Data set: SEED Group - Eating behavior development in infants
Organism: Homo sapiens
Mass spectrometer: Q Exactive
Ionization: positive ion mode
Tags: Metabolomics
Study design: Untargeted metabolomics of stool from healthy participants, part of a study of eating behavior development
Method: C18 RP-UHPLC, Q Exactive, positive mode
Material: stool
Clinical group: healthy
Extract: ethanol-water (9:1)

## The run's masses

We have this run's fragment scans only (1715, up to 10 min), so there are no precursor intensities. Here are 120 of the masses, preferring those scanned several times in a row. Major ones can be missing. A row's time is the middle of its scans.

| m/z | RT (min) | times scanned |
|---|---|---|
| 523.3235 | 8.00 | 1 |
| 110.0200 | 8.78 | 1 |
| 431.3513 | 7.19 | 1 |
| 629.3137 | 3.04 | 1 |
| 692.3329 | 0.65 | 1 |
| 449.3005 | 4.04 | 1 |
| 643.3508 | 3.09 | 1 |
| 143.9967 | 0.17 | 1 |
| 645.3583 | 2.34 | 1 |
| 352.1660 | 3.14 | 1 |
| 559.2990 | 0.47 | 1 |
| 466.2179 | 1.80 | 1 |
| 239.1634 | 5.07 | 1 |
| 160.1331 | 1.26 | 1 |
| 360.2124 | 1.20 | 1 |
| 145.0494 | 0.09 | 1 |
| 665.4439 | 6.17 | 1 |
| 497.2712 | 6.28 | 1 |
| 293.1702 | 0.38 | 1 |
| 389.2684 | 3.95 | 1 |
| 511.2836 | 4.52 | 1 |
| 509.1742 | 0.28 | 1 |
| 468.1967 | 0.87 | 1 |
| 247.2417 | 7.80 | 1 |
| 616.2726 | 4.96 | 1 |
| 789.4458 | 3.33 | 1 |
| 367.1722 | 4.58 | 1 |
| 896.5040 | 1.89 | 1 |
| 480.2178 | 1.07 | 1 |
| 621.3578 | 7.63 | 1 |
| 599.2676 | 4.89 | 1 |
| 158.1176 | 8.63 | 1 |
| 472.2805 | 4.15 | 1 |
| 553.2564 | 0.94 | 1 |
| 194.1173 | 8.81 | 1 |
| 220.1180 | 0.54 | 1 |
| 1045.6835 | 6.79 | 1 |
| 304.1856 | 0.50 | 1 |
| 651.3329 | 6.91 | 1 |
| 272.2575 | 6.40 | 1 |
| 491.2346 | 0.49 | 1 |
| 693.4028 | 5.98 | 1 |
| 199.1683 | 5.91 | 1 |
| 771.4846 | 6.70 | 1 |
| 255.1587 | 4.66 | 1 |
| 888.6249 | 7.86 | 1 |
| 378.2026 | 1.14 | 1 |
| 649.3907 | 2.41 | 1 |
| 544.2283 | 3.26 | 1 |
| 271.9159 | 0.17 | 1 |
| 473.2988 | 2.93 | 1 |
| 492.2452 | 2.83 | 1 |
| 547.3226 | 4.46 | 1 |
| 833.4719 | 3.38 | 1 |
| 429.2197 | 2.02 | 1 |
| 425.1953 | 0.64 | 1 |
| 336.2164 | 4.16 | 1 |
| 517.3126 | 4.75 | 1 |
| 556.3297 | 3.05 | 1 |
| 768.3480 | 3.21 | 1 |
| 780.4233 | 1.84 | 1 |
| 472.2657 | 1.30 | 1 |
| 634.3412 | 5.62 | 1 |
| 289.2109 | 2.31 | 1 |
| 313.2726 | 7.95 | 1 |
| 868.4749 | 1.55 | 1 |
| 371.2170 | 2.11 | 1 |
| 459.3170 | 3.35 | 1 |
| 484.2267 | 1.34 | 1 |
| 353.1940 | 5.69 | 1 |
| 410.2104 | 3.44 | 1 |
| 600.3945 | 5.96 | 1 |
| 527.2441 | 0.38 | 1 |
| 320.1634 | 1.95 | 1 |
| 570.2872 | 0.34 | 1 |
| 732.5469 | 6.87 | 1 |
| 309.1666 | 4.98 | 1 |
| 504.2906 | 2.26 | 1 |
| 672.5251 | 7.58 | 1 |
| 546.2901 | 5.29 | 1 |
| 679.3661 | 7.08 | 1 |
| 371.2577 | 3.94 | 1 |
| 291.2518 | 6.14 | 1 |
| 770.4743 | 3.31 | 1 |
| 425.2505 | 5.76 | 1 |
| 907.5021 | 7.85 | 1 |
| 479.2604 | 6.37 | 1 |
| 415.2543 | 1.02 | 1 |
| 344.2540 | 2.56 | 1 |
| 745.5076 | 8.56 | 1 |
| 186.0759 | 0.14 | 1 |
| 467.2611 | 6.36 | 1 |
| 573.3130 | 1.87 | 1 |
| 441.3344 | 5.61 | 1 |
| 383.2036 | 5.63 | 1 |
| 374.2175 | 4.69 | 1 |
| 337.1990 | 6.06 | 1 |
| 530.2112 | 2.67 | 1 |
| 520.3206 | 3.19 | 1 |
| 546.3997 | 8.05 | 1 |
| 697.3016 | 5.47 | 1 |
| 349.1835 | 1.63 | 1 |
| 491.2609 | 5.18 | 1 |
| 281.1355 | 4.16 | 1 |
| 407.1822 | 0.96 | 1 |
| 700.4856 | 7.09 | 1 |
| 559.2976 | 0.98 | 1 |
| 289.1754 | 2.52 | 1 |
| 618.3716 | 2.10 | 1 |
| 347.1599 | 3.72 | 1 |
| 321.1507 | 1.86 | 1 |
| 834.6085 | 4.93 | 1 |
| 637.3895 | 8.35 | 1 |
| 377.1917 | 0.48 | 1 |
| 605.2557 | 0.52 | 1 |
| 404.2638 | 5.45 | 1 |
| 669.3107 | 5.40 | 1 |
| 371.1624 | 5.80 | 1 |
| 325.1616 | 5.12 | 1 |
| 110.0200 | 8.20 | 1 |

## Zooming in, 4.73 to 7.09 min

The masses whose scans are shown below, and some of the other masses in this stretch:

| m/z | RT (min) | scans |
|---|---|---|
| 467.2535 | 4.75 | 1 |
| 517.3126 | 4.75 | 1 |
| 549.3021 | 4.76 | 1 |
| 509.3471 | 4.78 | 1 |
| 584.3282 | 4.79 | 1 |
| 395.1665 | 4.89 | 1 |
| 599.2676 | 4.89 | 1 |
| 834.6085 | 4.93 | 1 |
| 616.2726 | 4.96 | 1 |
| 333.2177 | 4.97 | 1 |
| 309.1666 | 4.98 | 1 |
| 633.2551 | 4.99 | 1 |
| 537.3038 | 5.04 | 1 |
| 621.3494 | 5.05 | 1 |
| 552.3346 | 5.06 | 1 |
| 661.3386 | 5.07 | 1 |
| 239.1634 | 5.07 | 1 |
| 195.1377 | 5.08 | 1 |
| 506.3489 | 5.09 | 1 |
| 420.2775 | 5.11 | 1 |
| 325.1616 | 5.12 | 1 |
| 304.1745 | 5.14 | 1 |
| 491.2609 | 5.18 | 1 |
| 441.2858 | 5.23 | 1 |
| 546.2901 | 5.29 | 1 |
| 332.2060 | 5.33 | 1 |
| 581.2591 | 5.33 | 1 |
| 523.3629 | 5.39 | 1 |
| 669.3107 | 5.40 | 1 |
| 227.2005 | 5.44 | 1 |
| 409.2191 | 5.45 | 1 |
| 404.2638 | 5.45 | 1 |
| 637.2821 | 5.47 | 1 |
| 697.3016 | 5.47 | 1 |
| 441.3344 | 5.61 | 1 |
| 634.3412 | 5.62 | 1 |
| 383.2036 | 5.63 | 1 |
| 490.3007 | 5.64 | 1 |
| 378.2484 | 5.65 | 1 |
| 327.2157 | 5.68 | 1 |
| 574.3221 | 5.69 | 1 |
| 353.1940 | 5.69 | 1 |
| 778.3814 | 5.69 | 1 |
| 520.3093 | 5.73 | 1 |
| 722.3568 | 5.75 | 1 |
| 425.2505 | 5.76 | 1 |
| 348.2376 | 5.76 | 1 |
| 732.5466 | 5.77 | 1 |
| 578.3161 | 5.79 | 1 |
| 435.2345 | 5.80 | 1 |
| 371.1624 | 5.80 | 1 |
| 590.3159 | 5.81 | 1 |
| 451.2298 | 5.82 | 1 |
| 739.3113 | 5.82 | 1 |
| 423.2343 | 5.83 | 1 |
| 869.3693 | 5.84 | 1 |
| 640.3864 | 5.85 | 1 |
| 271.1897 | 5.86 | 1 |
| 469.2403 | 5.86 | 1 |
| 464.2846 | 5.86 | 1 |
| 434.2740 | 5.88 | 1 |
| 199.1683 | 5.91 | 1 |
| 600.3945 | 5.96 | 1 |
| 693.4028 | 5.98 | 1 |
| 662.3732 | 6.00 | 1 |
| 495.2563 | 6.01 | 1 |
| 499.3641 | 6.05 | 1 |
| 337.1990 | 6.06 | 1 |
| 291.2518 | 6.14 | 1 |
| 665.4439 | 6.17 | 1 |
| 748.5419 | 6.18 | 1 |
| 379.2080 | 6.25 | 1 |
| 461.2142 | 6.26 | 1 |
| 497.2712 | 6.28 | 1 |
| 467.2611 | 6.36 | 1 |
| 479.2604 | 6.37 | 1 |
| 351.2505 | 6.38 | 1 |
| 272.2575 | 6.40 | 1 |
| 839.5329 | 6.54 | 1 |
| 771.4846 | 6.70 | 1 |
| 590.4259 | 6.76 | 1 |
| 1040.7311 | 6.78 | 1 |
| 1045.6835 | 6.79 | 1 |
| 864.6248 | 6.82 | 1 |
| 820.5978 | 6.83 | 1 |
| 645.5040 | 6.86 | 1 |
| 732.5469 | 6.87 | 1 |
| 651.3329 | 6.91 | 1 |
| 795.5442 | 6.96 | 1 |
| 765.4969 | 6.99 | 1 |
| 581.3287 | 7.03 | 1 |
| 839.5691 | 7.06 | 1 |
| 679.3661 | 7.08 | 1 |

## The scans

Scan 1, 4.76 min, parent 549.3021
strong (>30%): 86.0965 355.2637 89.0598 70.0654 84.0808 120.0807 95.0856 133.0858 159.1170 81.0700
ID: Low-mass fragments fit 159.1170 C12H15+, 133.0858 C6H13O3+, 120.0807 C8H10N+, 95.0856 C7H11+, 89.0598 C4H9O2+, 86.0965 C5H12N+, 84.0808 C5H10N+, 81.0700 C6H9+, 70.0654 C4H8N+. Commonly read as 133.0858 (polyethylene glycol unit), 120.0807 (phenylalanine immonium), 89.0598 (polyethylene glycol unit), though other structures fit. No confident formula. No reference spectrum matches.

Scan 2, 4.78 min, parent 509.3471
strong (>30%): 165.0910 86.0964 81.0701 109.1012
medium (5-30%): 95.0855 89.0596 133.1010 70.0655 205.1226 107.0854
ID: Low-mass fragments fit 133.1010 C10H13+, 109.1012 C8H13+, 107.0854 C8H11+, 95.0855 C7H11+, 89.0596 C4H9O2+, 86.0964 C5H12N+, 81.0701 C6H9+, 70.0655 C4H8N+. Commonly read as 89.0596 (polyethylene glycol unit), 86.0964 (leucine or isoleucine immonium), 70.0655 (proline immonium), though other structures fit. No confident formula. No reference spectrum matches.

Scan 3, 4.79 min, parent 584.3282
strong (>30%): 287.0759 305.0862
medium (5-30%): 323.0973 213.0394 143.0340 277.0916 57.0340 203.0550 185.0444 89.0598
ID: Low-mass fragments fit 89.0598 C4H9O2+, 57.0340 C3H5O+. No confident formula. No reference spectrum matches.

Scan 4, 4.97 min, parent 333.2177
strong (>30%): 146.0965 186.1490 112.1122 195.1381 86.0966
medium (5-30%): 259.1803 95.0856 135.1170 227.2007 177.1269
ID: Best ion formula, uncertain: C19H29N2O3+.
Possible structures for C19H28N2O3 [M+H]+ (probability): CCOC(=O)C(CC(C)C)N1CCNC(Cc2ccccc2)C1=O, p=0.21; Nitropyrrolin B, CC(C)=CCCC(C)=CCCC1(C)OC1Cc1c[nH]c([N+](=O)[O-])c1, p=0.04; other, p=0.75
Annotated peaks: m/z 259.1803 C16H23N2O+ (loss of C3H6O2); m/z 195.1381 C12H19O2+ (loss of C7H10N2O); m/z 186.1490 C10H20NO2+ (loss of C9H9NO); m/z 177.1269 C12H17O+ (loss of C7H12N2O2); m/z 146.0965 C10H12N+ (loss of C9H17NO3); m/z 135.1170 C10H15+ (loss of C9H14N2O3); m/z 112.1122 C7H14N+; m/z 95.0856 C7H11+; m/z 86.0966 C5H12N+

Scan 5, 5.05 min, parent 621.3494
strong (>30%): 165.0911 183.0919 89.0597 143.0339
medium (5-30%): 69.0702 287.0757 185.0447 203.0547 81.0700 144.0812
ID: Low-mass fragments fit 144.0812 C10H10N+, 89.0597 C4H9O2+, 81.0700 C6H9+, 69.0702 C5H9+. Commonly read as 89.0597 (polyethylene glycol unit), though other structures fit. No confident formula. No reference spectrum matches.

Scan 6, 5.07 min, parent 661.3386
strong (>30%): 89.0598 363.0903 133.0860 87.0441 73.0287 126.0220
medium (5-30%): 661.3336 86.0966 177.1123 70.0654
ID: Low-mass fragments fit 133.0860 C6H13O3+, 89.0598 C4H9O2+, 87.0441 C4H7O2+, 86.0966 C5H12N+, 73.0287 C3H5O2+, 70.0654 C4H8N+. Commonly read as 133.0860 (polyethylene glycol unit), 89.0598 (polyethylene glycol unit), 86.0966 (leucine or isoleucine immonium), though other structures fit. No confident formula. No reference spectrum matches.

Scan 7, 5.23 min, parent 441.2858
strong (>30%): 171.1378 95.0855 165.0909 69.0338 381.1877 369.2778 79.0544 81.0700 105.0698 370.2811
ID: Low-mass fragments fit 105.0698 C8H9+, 95.0855 C7H11+, 81.0700 C6H9+, 79.0544 C6H7+, 69.0338 C4H5O+. Candidate ion formulas, none certain: C25H37N4O3+ 0.12. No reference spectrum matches.

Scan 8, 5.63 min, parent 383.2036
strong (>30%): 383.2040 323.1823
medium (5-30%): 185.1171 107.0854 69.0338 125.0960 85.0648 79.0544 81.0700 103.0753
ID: Ion C18H32NaO7+, likely [M+Na]+ of C18H32O7; structure open.
Annotated peaks: m/z 383.2040 C18H32NaO7+ precursor; m/z 323.1823 C16H28NaO5+ (loss of C2H4O2); m/z 185.1171 C10H17O3+ (loss of C8H15NaO4); m/z 125.0960 C8H13O+; m/z 107.0854 C8H11+; m/z 103.0753 C5H11O2+; m/z 85.0648 C5H9O+; m/z 81.0700 C6H9+; m/z 79.0544 C6H7+; m/z 69.0338 C4H5O+

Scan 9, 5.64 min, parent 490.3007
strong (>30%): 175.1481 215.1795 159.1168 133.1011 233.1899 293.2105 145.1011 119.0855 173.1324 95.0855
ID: Ion C24H44NO9+, likely [M+NH4]+ of C24H40O9; structure open.
Annotated peaks: m/z 293.2105 C18H29O3+ (loss of C6H15NO6); m/z 233.1899 C16H25O+; m/z 215.1795 C16H23+; m/z 175.1481 C13H19+; m/z 173.1324 C13H17+; m/z 159.1168 C12H15+; m/z 145.1011 C11H13+; m/z 133.1011 C10H13+; m/z 119.0855 C9H11+; m/z 95.0855 C7H11+

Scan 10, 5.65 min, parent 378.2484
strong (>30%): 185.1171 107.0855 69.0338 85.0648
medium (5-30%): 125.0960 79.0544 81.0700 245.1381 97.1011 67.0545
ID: Comes out with scan 8, and the two masses fit one molecule, C18H32O7, as [M+Na]+ there and [M+NH4]+ here. The ion is then C18H36NO7+.
Annotated peaks: m/z 245.1381 C12H21O5+ (loss of C6H15NO2); m/z 185.1171 C10H17O3+ (loss of C8H19NO4); m/z 125.0960 C8H13O+; m/z 107.0855 C8H11+; m/z 97.1011 C7H13+; m/z 85.0648 C5H9O+; m/z 81.0700 C6H9+; m/z 79.0544 C6H7+; m/z 69.0338 C4H5O+; m/z 67.0545 C5H7+

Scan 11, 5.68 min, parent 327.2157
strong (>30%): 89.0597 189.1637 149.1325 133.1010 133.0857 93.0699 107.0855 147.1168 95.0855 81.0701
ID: Ion C18H31O5+, likely [M+H]+ of C18H30O5; structure open. Class: Prenol lipids.
Annotated peaks: m/z 189.1637 C14H21+ (loss of C4H10O5); m/z 149.1325 C11H17+ (loss of C7H14O5); m/z 147.1168 C11H15+ (loss of C7H16O5); m/z 133.1010 C10H13+ (loss of C8H18O5); m/z 107.0855 C8H11+; m/z 95.0855 C7H11+; m/z 93.0699 C7H9+; m/z 81.0701 C6H9+

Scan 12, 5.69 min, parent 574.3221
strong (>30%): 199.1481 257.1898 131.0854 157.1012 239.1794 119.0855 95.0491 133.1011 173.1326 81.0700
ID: Ion C28H48NO11+, likely [M+NH4]+ of C28H44O11; structure open.
Annotated peaks: m/z 257.1898 C18H25O+; m/z 239.1794 C18H23+; m/z 199.1481 C15H19+; m/z 173.1326 C13H17+; m/z 157.1012 C12H13+; m/z 133.1011 C10H13+; m/z 131.0854 C10H11+; m/z 119.0855 C9H11+; m/z 95.0491 C6H7O+; m/z 81.0700 C6H9+

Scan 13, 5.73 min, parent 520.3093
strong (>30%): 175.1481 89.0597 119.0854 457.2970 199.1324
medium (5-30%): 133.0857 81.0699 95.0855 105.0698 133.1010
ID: Composition C23H47NNaO10+; not identified further. This ion alone may not settle the call.
Annotated peaks: m/z 199.1324 C11H19O3+; m/z 175.1481 C13H19+; m/z 133.1010 C10H13+; m/z 133.0857 C6H13O3+; m/z 119.0854 C9H11+; m/z 105.0698 C8H9+; m/z 95.0855 C7H11+; m/z 89.0597 C4H9O2+; m/z 81.0699 C6H9+

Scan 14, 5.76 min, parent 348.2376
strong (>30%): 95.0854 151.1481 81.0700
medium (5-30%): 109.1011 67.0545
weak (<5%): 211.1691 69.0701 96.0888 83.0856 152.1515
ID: Composition C17H34NO6+; not identified further.
Annotated peaks: m/z 211.1691 C13H23O2+ (loss of C4H11NO4); m/z 151.1481 C11H19+ (loss of C6H15NO6); m/z 109.1011 C8H13+; m/z 95.0854 C7H11+; m/z 81.0700 C6H9+; m/z 69.0701 C5H9+; m/z 67.0545 C5H7+

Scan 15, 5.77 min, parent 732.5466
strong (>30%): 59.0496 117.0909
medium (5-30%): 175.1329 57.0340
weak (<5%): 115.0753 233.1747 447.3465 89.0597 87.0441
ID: PPG (12), CC(O)COC(C)COC(C)COC(C)COC(C)COC(C)COC(C)COC(C)COC(C)COC(C)COC(C)COC(C)CO; C36H74O13, [M+NH4]+. No standard was run. Class: Organooxygen compounds.
Possible structures for C36H74O13 [M+NH4]+ (probability): PPG (12), CC(O)COC(C)COC(C)COC(C)COC(C)COC(C)COC(C)COC(C)COC(C)COC(C)COC(C)COC(C)CO, p=0.95; other, p=0.05
Annotated peaks: m/z 175.1329 C9H19O3+; m/z 117.0909 C6H13O2+; m/z 115.0753 C6H11O2+; m/z 59.0496 C3H7O+; m/z 57.0340 C3H5O+

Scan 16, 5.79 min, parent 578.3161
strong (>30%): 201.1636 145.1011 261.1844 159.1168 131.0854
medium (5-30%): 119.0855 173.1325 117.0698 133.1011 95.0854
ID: Ion C27H48NO12+, likely [M+NH4]+ of C27H44O12; structure open.
Annotated peaks: m/z 261.1844 C17H25O2+; m/z 201.1636 C15H21+; m/z 173.1325 C13H17+; m/z 159.1168 C12H15+; m/z 145.1011 C11H13+; m/z 133.1011 C10H13+; m/z 131.0854 C10H11+; m/z 119.0855 C9H11+; m/z 117.0698 C9H9+; m/z 95.0854 C7H11+

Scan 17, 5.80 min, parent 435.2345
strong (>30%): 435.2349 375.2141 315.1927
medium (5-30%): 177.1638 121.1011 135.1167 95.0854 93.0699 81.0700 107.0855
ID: Ion C22H36NaO7+, likely [M+Na]+ of C22H36O7; structure open.
Annotated peaks: m/z 435.2349 C22H36NaO7+ precursor; m/z 375.2141 C20H32NaO5+ (loss of C2H4O2); m/z 315.1927 C18H28NaO3+ (loss of C4H8O4); m/z 177.1638 C13H21+; m/z 135.1167 C10H15+; m/z 121.1011 C9H13+; m/z 107.0855 C8H11+; m/z 95.0854 C7H11+; m/z 93.0699 C7H9+; m/z 81.0700 C6H9+

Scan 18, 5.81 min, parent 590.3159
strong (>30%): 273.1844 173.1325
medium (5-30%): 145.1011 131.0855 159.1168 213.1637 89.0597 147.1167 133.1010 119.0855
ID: Ion C28H48NO12+, likely [M+NH4]+ of C28H44O12; structure open.
Annotated peaks: m/z 273.1844 C18H25O2+; m/z 213.1637 C16H21+; m/z 173.1325 C13H17+; m/z 159.1168 C12H15+; m/z 147.1167 C11H15+; m/z 145.1011 C11H13+; m/z 133.1010 C10H13+; m/z 131.0855 C10H11+; m/z 119.0855 C9H11+; m/z 89.0597 C4H9O2+

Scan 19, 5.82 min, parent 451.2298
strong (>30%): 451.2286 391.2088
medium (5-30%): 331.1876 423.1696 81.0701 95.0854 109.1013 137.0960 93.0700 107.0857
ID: Ion C22H36NaO8+, likely [M+Na]+ of C22H36O8; structure open.
Possible structures for C22H36O8 [M+Na]+ (probability): CCCCCCC(OC(C)=O)C1CCC2C(OC(C)=O)CCC(OC(C)=O)C2(O)O1, p=0.19; CC(=O)OCC1OC(O)C(C2CC(C)CCC2C(C)C)C(OC(C)=O)C1OC(C)=O, p=0.06; other, p=0.75
Annotated peaks: m/z 451.2286 C22H36NaO8+ precursor; m/z 391.2088 C20H32NaO6+ (loss of C2H4O2); m/z 331.1876 C18H28NaO4+ (loss of C4H8O4); m/z 137.0960 C9H13O+; m/z 109.1013 C8H13+; m/z 107.0857 C8H11+; m/z 95.0854 C7H11+; m/z 93.0700 C7H9+; m/z 81.0701 C6H9+

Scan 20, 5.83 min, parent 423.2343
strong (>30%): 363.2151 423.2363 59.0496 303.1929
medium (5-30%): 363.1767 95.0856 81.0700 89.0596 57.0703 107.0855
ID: Ion C21H36NaO7+, likely [M+Na]+ of C21H36O7; structure open.
Annotated peaks: m/z 423.2363 C21H36NaO7+ precursor; m/z 363.2151 C19H32NaO5+ (loss of C2H4O2); m/z 363.1767 C18H28NaO6+ (loss of C3H8O); m/z 303.1929 C17H28NaO3+ (loss of C4H8O4); m/z 107.0855 C8H11+; m/z 95.0856 C7H11+; m/z 89.0596 C4H9O2+; m/z 81.0700 C6H9+; m/z 59.0496 C3H7O+; m/z 57.0703 C4H9+

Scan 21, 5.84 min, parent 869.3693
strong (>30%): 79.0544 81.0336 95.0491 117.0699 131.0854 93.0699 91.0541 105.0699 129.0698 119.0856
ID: Low-mass fragments fit 131.0854 C10H11+, 129.0698 C10H9+, 119.0856 C9H11+, 117.0699 C9H9+, 105.0699 C8H9+, 95.0491 C6H7O+, 93.0699 C7H9+, 91.0541 C7H7+, 81.0336 C5H5O+, 79.0544 C6H7+. Commonly read as 91.0541 (benzyl or tropylium), though other structures fit. No confident formula. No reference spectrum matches.

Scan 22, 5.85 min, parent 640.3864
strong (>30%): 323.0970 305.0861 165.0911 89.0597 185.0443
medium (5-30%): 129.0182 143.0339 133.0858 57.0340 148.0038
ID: Low-mass fragments fit 133.0858 C6H13O3+, 89.0597 C4H9O2+, 57.0340 C3H5O+. Commonly read as 133.0858 (polyethylene glycol unit), 89.0597 (polyethylene glycol unit), though other structures fit. No confident formula. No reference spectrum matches.

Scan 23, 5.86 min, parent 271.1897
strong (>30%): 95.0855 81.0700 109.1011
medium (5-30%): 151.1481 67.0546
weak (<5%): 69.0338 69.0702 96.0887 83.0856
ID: Ion C15H27O4+, likely [M+H]+ of C15H26O4; structure open.
Annotated peaks: m/z 151.1481 C11H19+ (loss of C4H8O4); m/z 109.1011 C8H13+ (loss of C7H14O4); m/z 95.0855 C7H11+ (loss of C8H16O4); m/z 81.0700 C6H9+ (loss of C9H18O4); m/z 69.0702 C5H9+; m/z 69.0338 C4H5O+; m/z 67.0546 C5H7+

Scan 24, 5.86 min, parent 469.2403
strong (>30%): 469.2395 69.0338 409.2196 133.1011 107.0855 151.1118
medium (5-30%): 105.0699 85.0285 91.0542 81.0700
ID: Ion C22H38NaO9+, likely [M+Na]+ of C22H38O9; structure open.
Annotated peaks: m/z 469.2395 C22H38NaO9+ precursor; m/z 409.2196 C20H34NaO7+ (loss of C2H4O2); m/z 151.1118 C10H15O+; m/z 133.1011 C10H13+; m/z 107.0855 C8H11+; m/z 105.0699 C8H9+; m/z 91.0542 C7H7+; m/z 85.0285 C4H5O2+; m/z 81.0700 C6H9+; m/z 69.0338 C4H5O+

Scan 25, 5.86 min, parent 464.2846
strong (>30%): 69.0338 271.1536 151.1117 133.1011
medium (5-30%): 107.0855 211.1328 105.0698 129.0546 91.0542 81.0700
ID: Appears at about the same time as scan 24, and together they fit one molecule, C22H38O9, as [M+Na]+ there and [M+NH4]+ here. That would make the ion C22H42NO9+.
Annotated peaks: m/z 271.1536 C14H23O5+ (loss of C8H19NO4); m/z 211.1328 C12H19O3+; m/z 151.1117 C10H15O+; m/z 133.1011 C10H13+; m/z 129.0546 C6H9O3+; m/z 107.0855 C8H11+; m/z 105.0698 C8H9+; m/z 91.0542 C7H7+; m/z 81.0700 C6H9+; m/z 69.0338 C4H5O+

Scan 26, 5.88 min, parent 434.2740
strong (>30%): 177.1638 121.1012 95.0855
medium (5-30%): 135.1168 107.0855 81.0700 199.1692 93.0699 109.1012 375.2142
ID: Ion C21H40NO8+, likely [M+NH4]+ of C21H36O8; structure open. Class: Carboxylic acids and derivatives.
Annotated peaks: m/z 199.1692 C12H23O2+; m/z 177.1638 C13H21+; m/z 135.1168 C10H15+; m/z 121.1012 C9H13+; m/z 109.1012 C8H13+; m/z 107.0855 C8H11+; m/z 95.0855 C7H11+; m/z 93.0699 C7H9+; m/z 81.0700 C6H9+

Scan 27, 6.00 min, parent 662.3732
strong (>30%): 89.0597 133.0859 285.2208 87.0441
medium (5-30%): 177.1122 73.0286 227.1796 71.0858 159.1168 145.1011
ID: Ion C32H56NO13+, likely [M+NH4]+ of C32H52O13; structure open.
Annotated peaks: m/z 285.2208 C20H29O+; m/z 227.1796 C17H23+; m/z 177.1122 C8H17O4+; m/z 159.1168 C12H15+; m/z 145.1011 C11H13+; m/z 133.0859 C6H13O3+; m/z 89.0597 C4H9O2+; m/z 87.0441 C4H7O2+; m/z 73.0286 C3H5O2+; m/z 71.0858 C5H11+

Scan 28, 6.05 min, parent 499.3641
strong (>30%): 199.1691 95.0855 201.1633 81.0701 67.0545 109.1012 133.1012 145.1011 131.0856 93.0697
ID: Low-mass fragments fit 145.1011 C11H13+, 133.1012 C10H13+, 131.0856 C10H11+, 109.1012 C8H13+, 95.0855 C7H11+, 93.0697 C7H9+, 81.0701 C6H9+, 67.0545 C5H7+. Candidate ion formulas, none certain: C28H51O7+ 0.35. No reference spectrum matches.

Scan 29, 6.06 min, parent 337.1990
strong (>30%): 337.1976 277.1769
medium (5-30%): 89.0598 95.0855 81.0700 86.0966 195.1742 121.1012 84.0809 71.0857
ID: Low-mass fragments fit 121.1012 C9H13+, 95.0855 C7H11+, 89.0598 C4H9O2+, 86.0966 C5H12N+, 84.0809 C5H10N+, 81.0700 C6H9+, 71.0857 C5H11+. Commonly read as 89.0598 (polyethylene glycol unit), 86.0966 (leucine or isoleucine immonium), though other structures fit. No confident formula. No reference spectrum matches.

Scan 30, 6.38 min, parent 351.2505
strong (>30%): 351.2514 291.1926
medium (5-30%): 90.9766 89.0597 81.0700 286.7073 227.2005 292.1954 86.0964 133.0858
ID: Low-mass fragments fit 133.0858 C6H13O3+, 89.0597 C4H9O2+, 86.0964 C5H12N+, 81.0700 C6H9+. No confident formula. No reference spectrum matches.

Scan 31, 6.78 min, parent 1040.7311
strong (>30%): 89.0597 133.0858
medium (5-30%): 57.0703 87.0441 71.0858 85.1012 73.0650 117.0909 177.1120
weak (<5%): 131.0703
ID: Low-mass fragments fit 133.0858 C6H13O3+, 117.0909 C6H13O2+, 89.0597 C4H9O2+, 87.0441 C4H7O2+, 85.1012 C6H13+, 73.0650 C4H9O+, 71.0858 C5H11+, 57.0703 C4H9+. Commonly read as 133.0858 (polyethylene glycol unit), 89.0597 (polyethylene glycol unit), though other structures fit. No confident formula. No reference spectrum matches.

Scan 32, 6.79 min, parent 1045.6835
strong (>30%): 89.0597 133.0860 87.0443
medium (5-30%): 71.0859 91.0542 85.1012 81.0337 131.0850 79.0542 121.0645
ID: Ion C52H101O20+, likely [2M+H]+ of C26H50O10; structure open. This ion alone may not settle the call.
Annotated peaks: m/z 133.0860 C6H13O3+; m/z 131.0850 C10H11+; m/z 121.0645 C8H9O+; m/z 91.0542 C7H7+; m/z 89.0597 C4H9O2+; m/z 87.0443 C4H7O2+; m/z 85.1012 C6H13+; m/z 81.0337 C5H5O+; m/z 79.0542 C6H7+; m/z 71.0859 C5H11+

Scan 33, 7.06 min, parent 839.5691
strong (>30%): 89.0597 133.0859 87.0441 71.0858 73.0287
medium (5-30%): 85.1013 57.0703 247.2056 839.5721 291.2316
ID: Best ion formula, uncertain: C41H84NaO15+. This ion alone may not settle the call.
Annotated peaks: m/z 839.5721 C41H84NaO15+ precursor; m/z 291.2316 C19H31O2+; m/z 247.2056 C17H27O+; m/z 133.0859 C6H13O3+; m/z 89.0597 C4H9O2+; m/z 87.0441 C4H7O2+; m/z 85.1013 C6H13+; m/z 73.0287 C3H5O2+; m/z 71.0858 C5H11+; m/z 57.0703 C4H9+

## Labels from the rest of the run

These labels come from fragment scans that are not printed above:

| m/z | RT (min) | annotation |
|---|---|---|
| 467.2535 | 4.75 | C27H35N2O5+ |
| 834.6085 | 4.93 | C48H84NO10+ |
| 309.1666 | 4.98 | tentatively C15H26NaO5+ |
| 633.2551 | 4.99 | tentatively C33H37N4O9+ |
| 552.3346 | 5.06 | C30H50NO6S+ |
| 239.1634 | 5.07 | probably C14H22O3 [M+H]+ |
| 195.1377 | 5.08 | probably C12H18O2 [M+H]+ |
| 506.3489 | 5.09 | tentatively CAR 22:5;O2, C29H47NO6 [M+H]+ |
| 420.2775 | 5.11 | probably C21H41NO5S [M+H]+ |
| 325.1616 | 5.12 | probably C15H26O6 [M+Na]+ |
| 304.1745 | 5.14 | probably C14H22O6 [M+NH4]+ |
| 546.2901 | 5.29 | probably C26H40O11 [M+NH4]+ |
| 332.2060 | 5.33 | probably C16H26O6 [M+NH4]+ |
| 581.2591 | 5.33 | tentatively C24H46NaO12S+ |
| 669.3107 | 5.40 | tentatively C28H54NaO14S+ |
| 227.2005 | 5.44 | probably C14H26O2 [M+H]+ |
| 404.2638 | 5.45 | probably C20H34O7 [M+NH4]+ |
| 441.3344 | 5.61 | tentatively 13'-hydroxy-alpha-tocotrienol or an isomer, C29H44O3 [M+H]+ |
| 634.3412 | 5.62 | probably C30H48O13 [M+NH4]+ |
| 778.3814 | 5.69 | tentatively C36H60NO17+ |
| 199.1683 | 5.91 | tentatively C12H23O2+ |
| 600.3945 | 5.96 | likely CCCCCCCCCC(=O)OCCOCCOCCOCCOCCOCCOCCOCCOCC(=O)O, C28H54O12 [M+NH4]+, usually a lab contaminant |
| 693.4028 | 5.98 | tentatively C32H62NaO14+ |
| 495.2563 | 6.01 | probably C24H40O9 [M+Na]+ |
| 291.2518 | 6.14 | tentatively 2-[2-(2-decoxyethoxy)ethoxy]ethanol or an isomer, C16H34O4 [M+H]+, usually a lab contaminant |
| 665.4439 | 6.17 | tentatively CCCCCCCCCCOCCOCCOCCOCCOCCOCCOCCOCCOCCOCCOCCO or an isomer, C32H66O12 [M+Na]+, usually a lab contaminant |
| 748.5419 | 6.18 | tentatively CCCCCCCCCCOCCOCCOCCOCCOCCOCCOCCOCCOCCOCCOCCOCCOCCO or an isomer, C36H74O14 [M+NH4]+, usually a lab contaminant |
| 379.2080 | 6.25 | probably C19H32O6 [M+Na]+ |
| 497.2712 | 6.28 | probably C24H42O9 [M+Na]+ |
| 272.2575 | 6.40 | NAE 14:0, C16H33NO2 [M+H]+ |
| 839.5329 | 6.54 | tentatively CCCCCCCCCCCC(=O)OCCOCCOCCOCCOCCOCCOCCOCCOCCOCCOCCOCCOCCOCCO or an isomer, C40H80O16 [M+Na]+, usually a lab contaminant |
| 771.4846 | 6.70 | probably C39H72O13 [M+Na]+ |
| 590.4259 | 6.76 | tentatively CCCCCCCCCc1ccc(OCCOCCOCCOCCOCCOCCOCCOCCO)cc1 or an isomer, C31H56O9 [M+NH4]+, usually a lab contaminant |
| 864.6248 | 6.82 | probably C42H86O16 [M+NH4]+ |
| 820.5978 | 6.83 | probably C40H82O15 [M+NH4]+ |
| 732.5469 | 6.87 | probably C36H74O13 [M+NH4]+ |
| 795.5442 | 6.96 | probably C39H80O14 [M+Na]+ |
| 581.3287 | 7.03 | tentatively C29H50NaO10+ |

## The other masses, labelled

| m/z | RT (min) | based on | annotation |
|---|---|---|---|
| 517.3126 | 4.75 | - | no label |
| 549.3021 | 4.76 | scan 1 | no label |
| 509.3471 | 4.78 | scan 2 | no label |
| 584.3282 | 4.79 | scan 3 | no label |
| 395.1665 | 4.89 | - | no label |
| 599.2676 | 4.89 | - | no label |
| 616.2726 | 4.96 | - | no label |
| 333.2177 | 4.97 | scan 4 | tentatively C19H29N2O3+ |
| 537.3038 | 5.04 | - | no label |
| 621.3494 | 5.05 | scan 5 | no label |
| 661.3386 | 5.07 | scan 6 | no label |
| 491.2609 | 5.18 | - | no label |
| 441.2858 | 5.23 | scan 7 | no label |
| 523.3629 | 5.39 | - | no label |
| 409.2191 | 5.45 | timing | probably [M+Na]+ of the molecule that gives 404.2638 (C20H34O7) |
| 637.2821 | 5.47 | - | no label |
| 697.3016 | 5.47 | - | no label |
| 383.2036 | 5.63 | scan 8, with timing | probably [M+Na]+ of the molecule that gives 378.2484 (C18H32O7) |
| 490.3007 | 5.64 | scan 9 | probably C24H40O9 [M+NH4]+ |
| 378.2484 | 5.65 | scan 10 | probably C18H32O7 [M+NH4]+ |
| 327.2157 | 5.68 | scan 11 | probably C18H30O5 [M+H]+ |
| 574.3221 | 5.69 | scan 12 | probably C28H44O11 [M+NH4]+ |
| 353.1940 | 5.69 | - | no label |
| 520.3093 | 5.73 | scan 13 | probably C23H47NNaO10+ |
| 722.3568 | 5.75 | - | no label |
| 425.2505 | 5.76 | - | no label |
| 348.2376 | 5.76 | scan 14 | C17H34NO6+ |
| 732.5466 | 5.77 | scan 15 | PPG (12), C36H74O13 [M+NH4]+, usually a lab contaminant |
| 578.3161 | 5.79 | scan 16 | probably C27H44O12 [M+NH4]+ |
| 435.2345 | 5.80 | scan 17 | probably C22H36O7 [M+Na]+ |
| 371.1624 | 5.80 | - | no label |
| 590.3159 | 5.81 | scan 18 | probably C28H44O12 [M+NH4]+ |
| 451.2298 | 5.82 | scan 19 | probably C22H36O8 [M+Na]+ |
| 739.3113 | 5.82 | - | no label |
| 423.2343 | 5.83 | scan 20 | probably C21H36O7 [M+Na]+ |
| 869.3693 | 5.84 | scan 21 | no label |
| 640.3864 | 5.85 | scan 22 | no label |
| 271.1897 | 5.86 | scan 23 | probably C15H26O4 [M+H]+ |
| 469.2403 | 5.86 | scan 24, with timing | probably [M+Na]+ of the molecule that gives 464.2846 (C22H38O9) |
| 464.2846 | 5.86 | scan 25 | probably C22H38O9 [M+NH4]+ |
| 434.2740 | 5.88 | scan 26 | probably C21H36O8 [M+NH4]+ |
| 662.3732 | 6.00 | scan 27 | probably C32H52O13 [M+NH4]+ |
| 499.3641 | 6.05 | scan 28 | no label |
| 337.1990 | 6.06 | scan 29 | no label |
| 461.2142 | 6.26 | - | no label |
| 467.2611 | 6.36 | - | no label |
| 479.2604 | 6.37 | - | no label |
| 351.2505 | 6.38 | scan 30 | no label |
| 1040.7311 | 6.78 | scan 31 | no label |
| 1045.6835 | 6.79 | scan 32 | probably C26H50O10 [2M+H]+ |
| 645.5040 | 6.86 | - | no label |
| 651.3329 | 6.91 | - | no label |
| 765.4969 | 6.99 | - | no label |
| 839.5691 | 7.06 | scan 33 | tentatively C41H84NaO15+ |
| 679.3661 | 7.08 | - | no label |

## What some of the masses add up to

- At 5.45 min, 2 masses probably come from one molecule, C20H34O7: 404.2638 [M+NH4]+ and 409.2191 [M+Na]+.
- At 5.65 min, 2 masses probably come from one molecule, C18H32O7: 378.2484 [M+NH4]+ and 383.2036 [M+Na]+.
- At 5.86 min, 2 masses probably come from one molecule, C22H38O9: 464.2846 [M+NH4]+ and 469.2403 [M+Na]+.